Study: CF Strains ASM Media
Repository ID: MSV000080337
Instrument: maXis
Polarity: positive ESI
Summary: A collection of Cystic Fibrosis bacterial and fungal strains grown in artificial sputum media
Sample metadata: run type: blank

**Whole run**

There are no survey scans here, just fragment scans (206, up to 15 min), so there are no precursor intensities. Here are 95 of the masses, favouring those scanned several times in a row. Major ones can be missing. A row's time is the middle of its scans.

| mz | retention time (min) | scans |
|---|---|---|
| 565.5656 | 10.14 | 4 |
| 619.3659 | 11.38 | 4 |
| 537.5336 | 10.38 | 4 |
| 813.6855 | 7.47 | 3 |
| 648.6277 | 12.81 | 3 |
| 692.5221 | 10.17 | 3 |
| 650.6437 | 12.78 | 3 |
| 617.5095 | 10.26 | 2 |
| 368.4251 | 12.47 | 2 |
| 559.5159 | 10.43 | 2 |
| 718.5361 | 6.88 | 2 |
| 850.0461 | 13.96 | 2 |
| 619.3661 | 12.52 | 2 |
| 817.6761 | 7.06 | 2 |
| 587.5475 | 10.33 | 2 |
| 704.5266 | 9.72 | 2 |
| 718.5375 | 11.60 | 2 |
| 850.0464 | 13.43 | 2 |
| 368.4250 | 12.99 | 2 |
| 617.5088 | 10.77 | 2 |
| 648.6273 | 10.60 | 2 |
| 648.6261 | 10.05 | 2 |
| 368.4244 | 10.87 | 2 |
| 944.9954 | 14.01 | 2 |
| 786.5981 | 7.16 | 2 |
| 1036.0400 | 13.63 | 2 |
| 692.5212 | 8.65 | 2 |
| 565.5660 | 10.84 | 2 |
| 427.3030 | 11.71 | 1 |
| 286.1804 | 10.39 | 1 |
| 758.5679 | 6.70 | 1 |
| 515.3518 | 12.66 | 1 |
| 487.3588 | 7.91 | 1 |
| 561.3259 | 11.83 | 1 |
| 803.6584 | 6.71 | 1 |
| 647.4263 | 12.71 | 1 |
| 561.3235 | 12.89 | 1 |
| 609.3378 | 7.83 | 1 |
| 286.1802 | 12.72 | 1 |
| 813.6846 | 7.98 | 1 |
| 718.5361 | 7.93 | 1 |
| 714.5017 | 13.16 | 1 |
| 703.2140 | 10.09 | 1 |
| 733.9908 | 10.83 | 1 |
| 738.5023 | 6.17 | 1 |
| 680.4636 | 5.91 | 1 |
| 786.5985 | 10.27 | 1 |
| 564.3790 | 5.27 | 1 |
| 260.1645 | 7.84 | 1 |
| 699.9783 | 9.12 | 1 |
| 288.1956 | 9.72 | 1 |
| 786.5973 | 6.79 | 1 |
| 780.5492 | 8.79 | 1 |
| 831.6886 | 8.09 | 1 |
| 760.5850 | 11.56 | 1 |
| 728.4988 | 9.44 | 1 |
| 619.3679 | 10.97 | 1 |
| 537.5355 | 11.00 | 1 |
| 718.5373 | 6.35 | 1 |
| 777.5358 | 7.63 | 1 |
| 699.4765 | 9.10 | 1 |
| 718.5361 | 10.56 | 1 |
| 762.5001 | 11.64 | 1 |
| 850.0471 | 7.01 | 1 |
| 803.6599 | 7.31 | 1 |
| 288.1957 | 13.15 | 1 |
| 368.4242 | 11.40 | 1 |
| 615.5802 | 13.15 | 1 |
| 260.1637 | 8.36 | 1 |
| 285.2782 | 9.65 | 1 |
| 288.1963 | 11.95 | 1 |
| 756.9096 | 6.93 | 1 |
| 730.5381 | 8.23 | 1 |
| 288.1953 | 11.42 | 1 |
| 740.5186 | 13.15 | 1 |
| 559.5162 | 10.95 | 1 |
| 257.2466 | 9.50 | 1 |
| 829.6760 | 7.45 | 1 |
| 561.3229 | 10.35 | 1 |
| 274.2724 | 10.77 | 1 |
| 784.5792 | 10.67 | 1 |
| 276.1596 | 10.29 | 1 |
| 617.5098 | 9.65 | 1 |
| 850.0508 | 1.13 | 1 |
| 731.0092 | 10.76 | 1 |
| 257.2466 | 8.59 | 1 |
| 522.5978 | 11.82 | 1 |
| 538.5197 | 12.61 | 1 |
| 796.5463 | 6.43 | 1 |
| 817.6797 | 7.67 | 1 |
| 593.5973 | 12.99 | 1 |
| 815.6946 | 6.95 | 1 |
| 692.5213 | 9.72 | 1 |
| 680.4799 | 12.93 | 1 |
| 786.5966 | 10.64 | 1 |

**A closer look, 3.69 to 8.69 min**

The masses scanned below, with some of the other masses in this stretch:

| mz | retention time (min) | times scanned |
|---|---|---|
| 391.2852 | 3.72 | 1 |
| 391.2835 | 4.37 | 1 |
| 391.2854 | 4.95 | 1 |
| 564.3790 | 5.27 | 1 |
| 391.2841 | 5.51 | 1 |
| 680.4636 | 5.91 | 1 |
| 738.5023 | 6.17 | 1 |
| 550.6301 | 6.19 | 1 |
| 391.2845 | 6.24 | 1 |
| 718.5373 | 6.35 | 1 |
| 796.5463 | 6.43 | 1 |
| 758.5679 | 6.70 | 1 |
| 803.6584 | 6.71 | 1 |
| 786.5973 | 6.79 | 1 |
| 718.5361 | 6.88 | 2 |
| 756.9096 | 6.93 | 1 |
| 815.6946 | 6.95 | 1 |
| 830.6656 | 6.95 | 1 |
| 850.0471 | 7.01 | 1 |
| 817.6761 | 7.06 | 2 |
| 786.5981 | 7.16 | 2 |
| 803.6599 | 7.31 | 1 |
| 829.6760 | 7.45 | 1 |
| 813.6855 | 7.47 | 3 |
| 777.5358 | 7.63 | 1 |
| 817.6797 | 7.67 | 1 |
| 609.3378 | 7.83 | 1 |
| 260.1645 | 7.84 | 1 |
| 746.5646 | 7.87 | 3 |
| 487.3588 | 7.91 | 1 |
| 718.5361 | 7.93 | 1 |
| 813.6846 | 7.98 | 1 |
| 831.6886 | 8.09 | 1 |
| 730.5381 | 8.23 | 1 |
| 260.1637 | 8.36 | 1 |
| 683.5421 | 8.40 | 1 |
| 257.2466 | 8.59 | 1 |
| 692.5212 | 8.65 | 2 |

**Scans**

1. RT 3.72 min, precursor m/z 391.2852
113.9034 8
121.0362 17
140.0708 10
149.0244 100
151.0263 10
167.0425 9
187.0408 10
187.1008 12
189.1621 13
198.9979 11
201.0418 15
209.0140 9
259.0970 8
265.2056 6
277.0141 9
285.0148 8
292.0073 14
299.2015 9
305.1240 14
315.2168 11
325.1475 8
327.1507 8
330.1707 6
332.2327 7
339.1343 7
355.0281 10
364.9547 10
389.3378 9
Tentative composition C24H39O4+. Much of the strong signal is not assigned to this ion.

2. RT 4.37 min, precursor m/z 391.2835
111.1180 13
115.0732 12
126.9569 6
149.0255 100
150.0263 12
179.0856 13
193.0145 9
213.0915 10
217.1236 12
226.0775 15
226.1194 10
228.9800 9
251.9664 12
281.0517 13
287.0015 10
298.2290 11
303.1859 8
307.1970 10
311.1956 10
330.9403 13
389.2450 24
Ion C24H39O4+, likely [M+H]+ of C24H38O4; structure open. Much of the strong signal is not assigned to this ion.

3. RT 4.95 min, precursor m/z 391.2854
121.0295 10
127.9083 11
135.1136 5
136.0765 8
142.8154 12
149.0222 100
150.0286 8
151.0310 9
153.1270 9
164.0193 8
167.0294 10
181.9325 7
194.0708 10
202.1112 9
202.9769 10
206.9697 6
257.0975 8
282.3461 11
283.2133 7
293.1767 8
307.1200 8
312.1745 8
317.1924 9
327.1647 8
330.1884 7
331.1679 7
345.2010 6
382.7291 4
Ion C24H39O4+, likely [M+H]+ of C24H38O4; structure open. (p = 0.90). Class: Benzene and substituted derivatives.
Peak formulas, by exact mass:
  293.1767 C17H25O4+
  153.1270 C10H17O+
  149.0222 C8H5O3+
  121.0295 C7H5O2+

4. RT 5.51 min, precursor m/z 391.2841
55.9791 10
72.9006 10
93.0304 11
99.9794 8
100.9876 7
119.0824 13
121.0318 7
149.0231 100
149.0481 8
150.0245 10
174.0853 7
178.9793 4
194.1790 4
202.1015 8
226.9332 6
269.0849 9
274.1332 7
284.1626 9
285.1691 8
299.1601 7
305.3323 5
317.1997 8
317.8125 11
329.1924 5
Tentatively Diisooctyl phthalate, CC(C)CCCCCOC(=O)c1ccccc1C(=O)OCCCCCC(C)C or a related isomer (C24H38O4, [M+H]+). (p = 0.67).
Peak formulas, by exact mass:
  149.0231 C8H5O3+
  100.9876 C3HO4+

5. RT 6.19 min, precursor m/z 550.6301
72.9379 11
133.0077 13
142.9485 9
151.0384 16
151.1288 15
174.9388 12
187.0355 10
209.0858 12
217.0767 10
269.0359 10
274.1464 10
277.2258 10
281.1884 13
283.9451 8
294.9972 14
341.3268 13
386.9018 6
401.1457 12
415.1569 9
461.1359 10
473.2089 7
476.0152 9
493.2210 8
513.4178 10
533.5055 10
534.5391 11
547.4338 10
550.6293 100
Tentative composition C38H80N+. Much of the strong signal is not assigned to this ion.

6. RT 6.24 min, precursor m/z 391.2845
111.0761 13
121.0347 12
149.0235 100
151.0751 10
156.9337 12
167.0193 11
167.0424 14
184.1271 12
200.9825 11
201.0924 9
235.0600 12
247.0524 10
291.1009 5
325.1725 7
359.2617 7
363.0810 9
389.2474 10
Ion C24H39O4+, likely [M+H]+ of C24H38O4; structure open. Much of the strong signal is not assigned to this ion.

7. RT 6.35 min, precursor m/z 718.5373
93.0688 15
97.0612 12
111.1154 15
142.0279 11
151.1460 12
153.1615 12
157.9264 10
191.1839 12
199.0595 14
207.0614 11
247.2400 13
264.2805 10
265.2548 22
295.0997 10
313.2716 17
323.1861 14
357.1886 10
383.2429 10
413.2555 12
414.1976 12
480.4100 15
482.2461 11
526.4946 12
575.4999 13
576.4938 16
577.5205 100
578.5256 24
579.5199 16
PE 34:1, C39H76NO8P, [M+H]+; phosphatidylethanolamine by its class-specific fragments. Only the total of carbons and double bonds is known.
Peak formulas, by exact mass:
  577.5205 C37H69O4+
  323.1861 C18H27O5+
  313.2716 C19H37O3+
  265.2548 C18H33O+
  199.0595 C9H11O5+
  93.0688 C7H9+

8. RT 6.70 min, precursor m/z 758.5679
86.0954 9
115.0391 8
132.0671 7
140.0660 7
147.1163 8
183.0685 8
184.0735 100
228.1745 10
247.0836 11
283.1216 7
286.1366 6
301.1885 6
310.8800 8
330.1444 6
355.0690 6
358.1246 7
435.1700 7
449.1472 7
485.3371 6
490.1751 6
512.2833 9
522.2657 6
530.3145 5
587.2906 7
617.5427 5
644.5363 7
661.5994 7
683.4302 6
Ion formula C42H81NO8P+; adduct and structure open. (p = 0.98).
Peak formulas, by exact mass:
  644.5363 C37H75NO5P+
  485.3371 C27H50O5P+
  228.1745 C16H22N+
  184.0735 C5H15NO4P+
  147.1163 C11H15+
  115.0391 C5H7O3+
  86.0954 C5H12N+

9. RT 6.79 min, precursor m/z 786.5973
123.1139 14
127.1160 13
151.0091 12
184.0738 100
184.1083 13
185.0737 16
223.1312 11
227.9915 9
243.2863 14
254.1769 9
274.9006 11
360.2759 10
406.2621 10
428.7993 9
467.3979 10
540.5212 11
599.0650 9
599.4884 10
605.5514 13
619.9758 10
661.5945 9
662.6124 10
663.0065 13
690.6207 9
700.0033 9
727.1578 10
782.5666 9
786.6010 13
Level 3: PC 36:2 | C44H84NO8P | [M+H]+. Sum composition; the individual chains are not resolved.
Peak formulas, by exact mass:
  786.6010 C44H85NO8P+ precursor
  605.5514 C39H73O4+
  360.2759 C19H38NO5+
  254.1769 C14H24NO3+
  223.1312 C13H19O3+
  184.1083 C6H19NO3P+
  184.0738 C5H15NO4P+

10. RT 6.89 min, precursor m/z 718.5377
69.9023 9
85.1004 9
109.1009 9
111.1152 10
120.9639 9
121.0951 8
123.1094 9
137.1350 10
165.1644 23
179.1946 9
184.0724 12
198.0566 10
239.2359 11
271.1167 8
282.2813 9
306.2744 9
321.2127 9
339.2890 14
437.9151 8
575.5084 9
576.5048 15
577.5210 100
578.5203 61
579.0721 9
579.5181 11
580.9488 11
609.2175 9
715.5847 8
Ion formula C39H77NO8P+; adduct and structure open. (p = 0.98).
Peak formulas, by exact mass:
  577.5210 C37H69O4+
  575.5084 C37H67O4+
  339.2890 C21H39O3+
  282.2813 C18H36NO+
  239.2359 C16H31O+
  198.0566 C12H8NO2+
  184.0724 C5H15NO4P+
  165.1644 C12H21+
  109.1009 C8H13+
  85.1004 C6H13+

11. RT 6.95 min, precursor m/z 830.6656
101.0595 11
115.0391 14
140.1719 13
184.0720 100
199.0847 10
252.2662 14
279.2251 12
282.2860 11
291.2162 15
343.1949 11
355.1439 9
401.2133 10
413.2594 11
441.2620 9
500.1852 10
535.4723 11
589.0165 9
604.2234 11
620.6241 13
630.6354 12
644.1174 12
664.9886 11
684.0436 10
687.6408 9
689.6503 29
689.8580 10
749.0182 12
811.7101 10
Tentative composition C47H93NO8P+. (p = 0.76).
Peak formulas, by exact mass:
  689.6503 C45H85O4+
  687.6408 C42H88O4P+
  535.4723 C34H63O4+
  291.2162 C15H31O5+
  184.0720 C5H15NO4P+
  115.0391 C5H7O3+
  101.0595 C5H9O2+

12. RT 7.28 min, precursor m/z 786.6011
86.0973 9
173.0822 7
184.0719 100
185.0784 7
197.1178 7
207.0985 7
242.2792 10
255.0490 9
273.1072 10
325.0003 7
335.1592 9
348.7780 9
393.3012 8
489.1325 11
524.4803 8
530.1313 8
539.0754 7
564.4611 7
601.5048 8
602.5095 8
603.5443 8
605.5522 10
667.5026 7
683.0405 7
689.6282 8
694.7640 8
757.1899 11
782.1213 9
Lipid: PC 36:2 (C44H84NO8P, [M+H]+).
Peak formulas, by exact mass:
  605.5522 C39H73O4+
  603.5443 C36H76O4P+
  564.4611 C34H62NO5+
  393.3012 C24H41O4+
  335.1592 C15H28O6P+
  197.1178 C11H17O3+
  184.0719 C5H15NO4P+
  173.0822 C8H13O4+
  86.0973 C5H12N+

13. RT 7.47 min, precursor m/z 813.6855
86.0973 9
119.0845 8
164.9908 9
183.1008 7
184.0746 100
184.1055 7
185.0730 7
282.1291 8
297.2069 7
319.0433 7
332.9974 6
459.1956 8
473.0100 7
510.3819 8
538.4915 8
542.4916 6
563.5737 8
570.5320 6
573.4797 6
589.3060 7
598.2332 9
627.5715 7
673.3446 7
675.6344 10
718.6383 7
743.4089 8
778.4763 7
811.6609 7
sphingomyelin; SM 42:2;O2; C47H93N2O6P; [M+H]+.
Peak formulas, by exact mass:
  563.5737 C38H75O2+
  183.1008 C10H15O3+
  119.0845 C9H11+
  86.0973 C5H12N+

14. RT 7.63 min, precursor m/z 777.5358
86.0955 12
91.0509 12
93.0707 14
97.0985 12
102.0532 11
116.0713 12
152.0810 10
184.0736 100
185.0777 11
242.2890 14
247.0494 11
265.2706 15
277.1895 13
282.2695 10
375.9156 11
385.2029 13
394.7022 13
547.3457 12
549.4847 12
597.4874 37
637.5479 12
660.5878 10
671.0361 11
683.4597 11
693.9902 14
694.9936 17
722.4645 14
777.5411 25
By mass alone: 116.0713 C5H10NO2+, 93.0707 C7H9+, 86.0955 C5H12N+.

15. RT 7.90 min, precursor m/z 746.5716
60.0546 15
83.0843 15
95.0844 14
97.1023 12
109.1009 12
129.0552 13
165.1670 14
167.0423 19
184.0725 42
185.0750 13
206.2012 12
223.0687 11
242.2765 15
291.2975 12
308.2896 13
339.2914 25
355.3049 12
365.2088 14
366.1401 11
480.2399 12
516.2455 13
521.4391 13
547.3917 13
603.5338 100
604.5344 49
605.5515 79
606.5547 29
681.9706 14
Ion formula C41H81NO8P+; adduct and structure open. (p = 0.97).
Peak formulas, by exact mass:
  605.5515 C39H73O4+
  603.5338 C39H71O4+
  339.2914 C21H39O3+
  184.0725 C5H15NO4P+
  129.0552 C6H9O3+
  109.1009 C8H13+
  97.1023 C7H13+
  95.0844 C7H11+
  83.0843 C6H11+

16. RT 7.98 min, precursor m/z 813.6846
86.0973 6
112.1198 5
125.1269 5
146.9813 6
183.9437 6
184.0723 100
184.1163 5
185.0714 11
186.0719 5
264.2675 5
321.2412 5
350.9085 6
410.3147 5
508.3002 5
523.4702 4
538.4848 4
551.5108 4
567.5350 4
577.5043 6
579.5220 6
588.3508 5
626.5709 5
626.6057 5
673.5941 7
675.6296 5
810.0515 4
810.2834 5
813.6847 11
Likely the lipid SM 42:2;O2 (C47H93N2O6P, [M+H]+). (p = 0.74).
Peak formulas, by exact mass:
  813.6847 C47H94N2O6P+ precursor
  673.5941 C40H82O5P+
  577.5043 C32H70N2O4P+
  264.2675 C18H34N+
  184.0723 C5H15NO4P+
  86.0973 C5H12N+

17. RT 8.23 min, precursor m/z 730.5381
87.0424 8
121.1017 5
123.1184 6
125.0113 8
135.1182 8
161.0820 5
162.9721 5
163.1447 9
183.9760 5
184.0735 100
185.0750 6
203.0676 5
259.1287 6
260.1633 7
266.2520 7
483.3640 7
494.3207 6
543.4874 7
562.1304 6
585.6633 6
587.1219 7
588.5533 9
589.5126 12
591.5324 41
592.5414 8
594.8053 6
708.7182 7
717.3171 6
Tentative composition C40H77NO8P+. (p = 0.81).
Peak formulas, by exact mass:
  591.5324 C38H71O4+
  588.5533 C35H74NO5+
  543.4874 C33H68O3P+
  494.3207 C24H49NO7P+
  260.1633 C16H22NO2+
  259.1287 C9H24O6P+
  203.0676 C5H16O6P+
  184.0735 C5H15NO4P+
  161.0820 C7H13O4+
  135.1182 C10H15+
  121.1017 C9H13+

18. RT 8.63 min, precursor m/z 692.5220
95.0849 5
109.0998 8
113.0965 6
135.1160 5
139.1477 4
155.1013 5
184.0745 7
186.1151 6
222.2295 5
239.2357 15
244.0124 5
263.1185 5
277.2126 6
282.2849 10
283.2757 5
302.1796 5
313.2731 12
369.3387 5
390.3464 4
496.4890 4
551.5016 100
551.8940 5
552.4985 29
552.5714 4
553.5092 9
Ion formula C37H75NO8P+; adduct and structure open. (p = 1.00).
Peak formulas, by exact mass:
  552.5714 C36H74NO2+
  552.4985 C34H66NO4+
  551.5016 C35H67O4+
  496.4890 C35H62N+
  313.2731 C19H37O3+
  239.2357 C16H31O+
  139.1477 C10H19+
  135.1160 C10H15+
  113.0965 C7H13O+
  95.0849 C7H11+

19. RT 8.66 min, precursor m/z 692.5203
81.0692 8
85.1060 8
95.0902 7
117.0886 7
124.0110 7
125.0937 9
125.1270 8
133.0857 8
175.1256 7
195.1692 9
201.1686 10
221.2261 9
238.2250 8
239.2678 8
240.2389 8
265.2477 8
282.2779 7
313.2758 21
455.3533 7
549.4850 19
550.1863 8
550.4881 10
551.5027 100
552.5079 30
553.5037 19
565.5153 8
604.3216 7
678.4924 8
Ion formula C37H75NO8P+; adduct and structure open. (p = 0.99).
Peak formulas, by exact mass:
  551.5027 C35H67O4+
  549.4850 C35H65O4+
  282.2779 C18H36NO+
  221.2261 C16H29+
  81.0692 C6H9+

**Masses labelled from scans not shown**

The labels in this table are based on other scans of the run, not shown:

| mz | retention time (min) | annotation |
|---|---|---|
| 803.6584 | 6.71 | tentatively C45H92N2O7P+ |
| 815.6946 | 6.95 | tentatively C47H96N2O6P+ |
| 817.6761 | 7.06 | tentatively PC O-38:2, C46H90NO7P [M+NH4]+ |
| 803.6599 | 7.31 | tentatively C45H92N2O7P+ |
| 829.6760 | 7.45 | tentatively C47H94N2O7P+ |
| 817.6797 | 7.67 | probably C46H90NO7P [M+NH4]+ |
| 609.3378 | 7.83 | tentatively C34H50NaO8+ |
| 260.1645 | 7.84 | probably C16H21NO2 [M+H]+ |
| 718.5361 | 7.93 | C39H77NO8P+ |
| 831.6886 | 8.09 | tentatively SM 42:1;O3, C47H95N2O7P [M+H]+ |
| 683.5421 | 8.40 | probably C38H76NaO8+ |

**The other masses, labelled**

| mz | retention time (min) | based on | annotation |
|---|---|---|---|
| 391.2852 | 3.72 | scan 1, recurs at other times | tentatively C24H39O4+ (the spectrum may be mixed) (perhaps background, or a peak's tail) |
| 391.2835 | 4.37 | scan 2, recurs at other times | probably C24H38O4 [M+H]+ (the spectrum may be mixed) (perhaps background, or a peak's tail) |
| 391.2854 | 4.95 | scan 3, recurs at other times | probably C24H38O4 [M+H]+ (perhaps background, or a peak's tail) |
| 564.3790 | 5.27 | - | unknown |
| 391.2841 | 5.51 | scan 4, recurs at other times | tentatively Diisooctyl phthalate or an isomer, C24H38O4 [M+H]+, usually a lab contaminant (perhaps background, or a peak's tail) |
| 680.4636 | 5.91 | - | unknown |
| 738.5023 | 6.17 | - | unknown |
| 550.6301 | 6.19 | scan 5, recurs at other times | tentatively C38H80N+ (the spectrum may be mixed) (perhaps background, or a peak's tail) |
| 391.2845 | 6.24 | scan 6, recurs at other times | probably C24H38O4 [M+H]+ (the spectrum may be mixed) (perhaps background, or a peak's tail) |
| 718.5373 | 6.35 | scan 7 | PE 34:1, C39H76NO8P [M+H]+ |
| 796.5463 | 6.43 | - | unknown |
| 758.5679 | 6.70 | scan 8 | C42H81NO8P+ |
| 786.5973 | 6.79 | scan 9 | PC 36:2, C44H84NO8P [M+H]+ |
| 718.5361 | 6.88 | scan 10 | C39H77NO8P+ |
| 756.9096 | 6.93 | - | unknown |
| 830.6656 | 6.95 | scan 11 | tentatively C47H93NO8P+ |
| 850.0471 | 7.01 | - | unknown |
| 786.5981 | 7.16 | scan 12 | PC 36:2, C44H84NO8P [M+H]+ |
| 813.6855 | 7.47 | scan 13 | SM 42:2;O2, C47H93N2O6P [M+H]+ |
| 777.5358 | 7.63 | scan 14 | unknown |
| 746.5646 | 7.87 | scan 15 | C41H81NO8P+ |
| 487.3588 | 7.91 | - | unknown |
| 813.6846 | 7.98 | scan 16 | likely SM 42:2;O2, C47H93N2O6P [M+H]+ |
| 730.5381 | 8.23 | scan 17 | tentatively C40H77NO8P+ |
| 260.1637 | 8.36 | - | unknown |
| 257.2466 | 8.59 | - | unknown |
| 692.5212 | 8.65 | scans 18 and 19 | C37H75NO8P+ |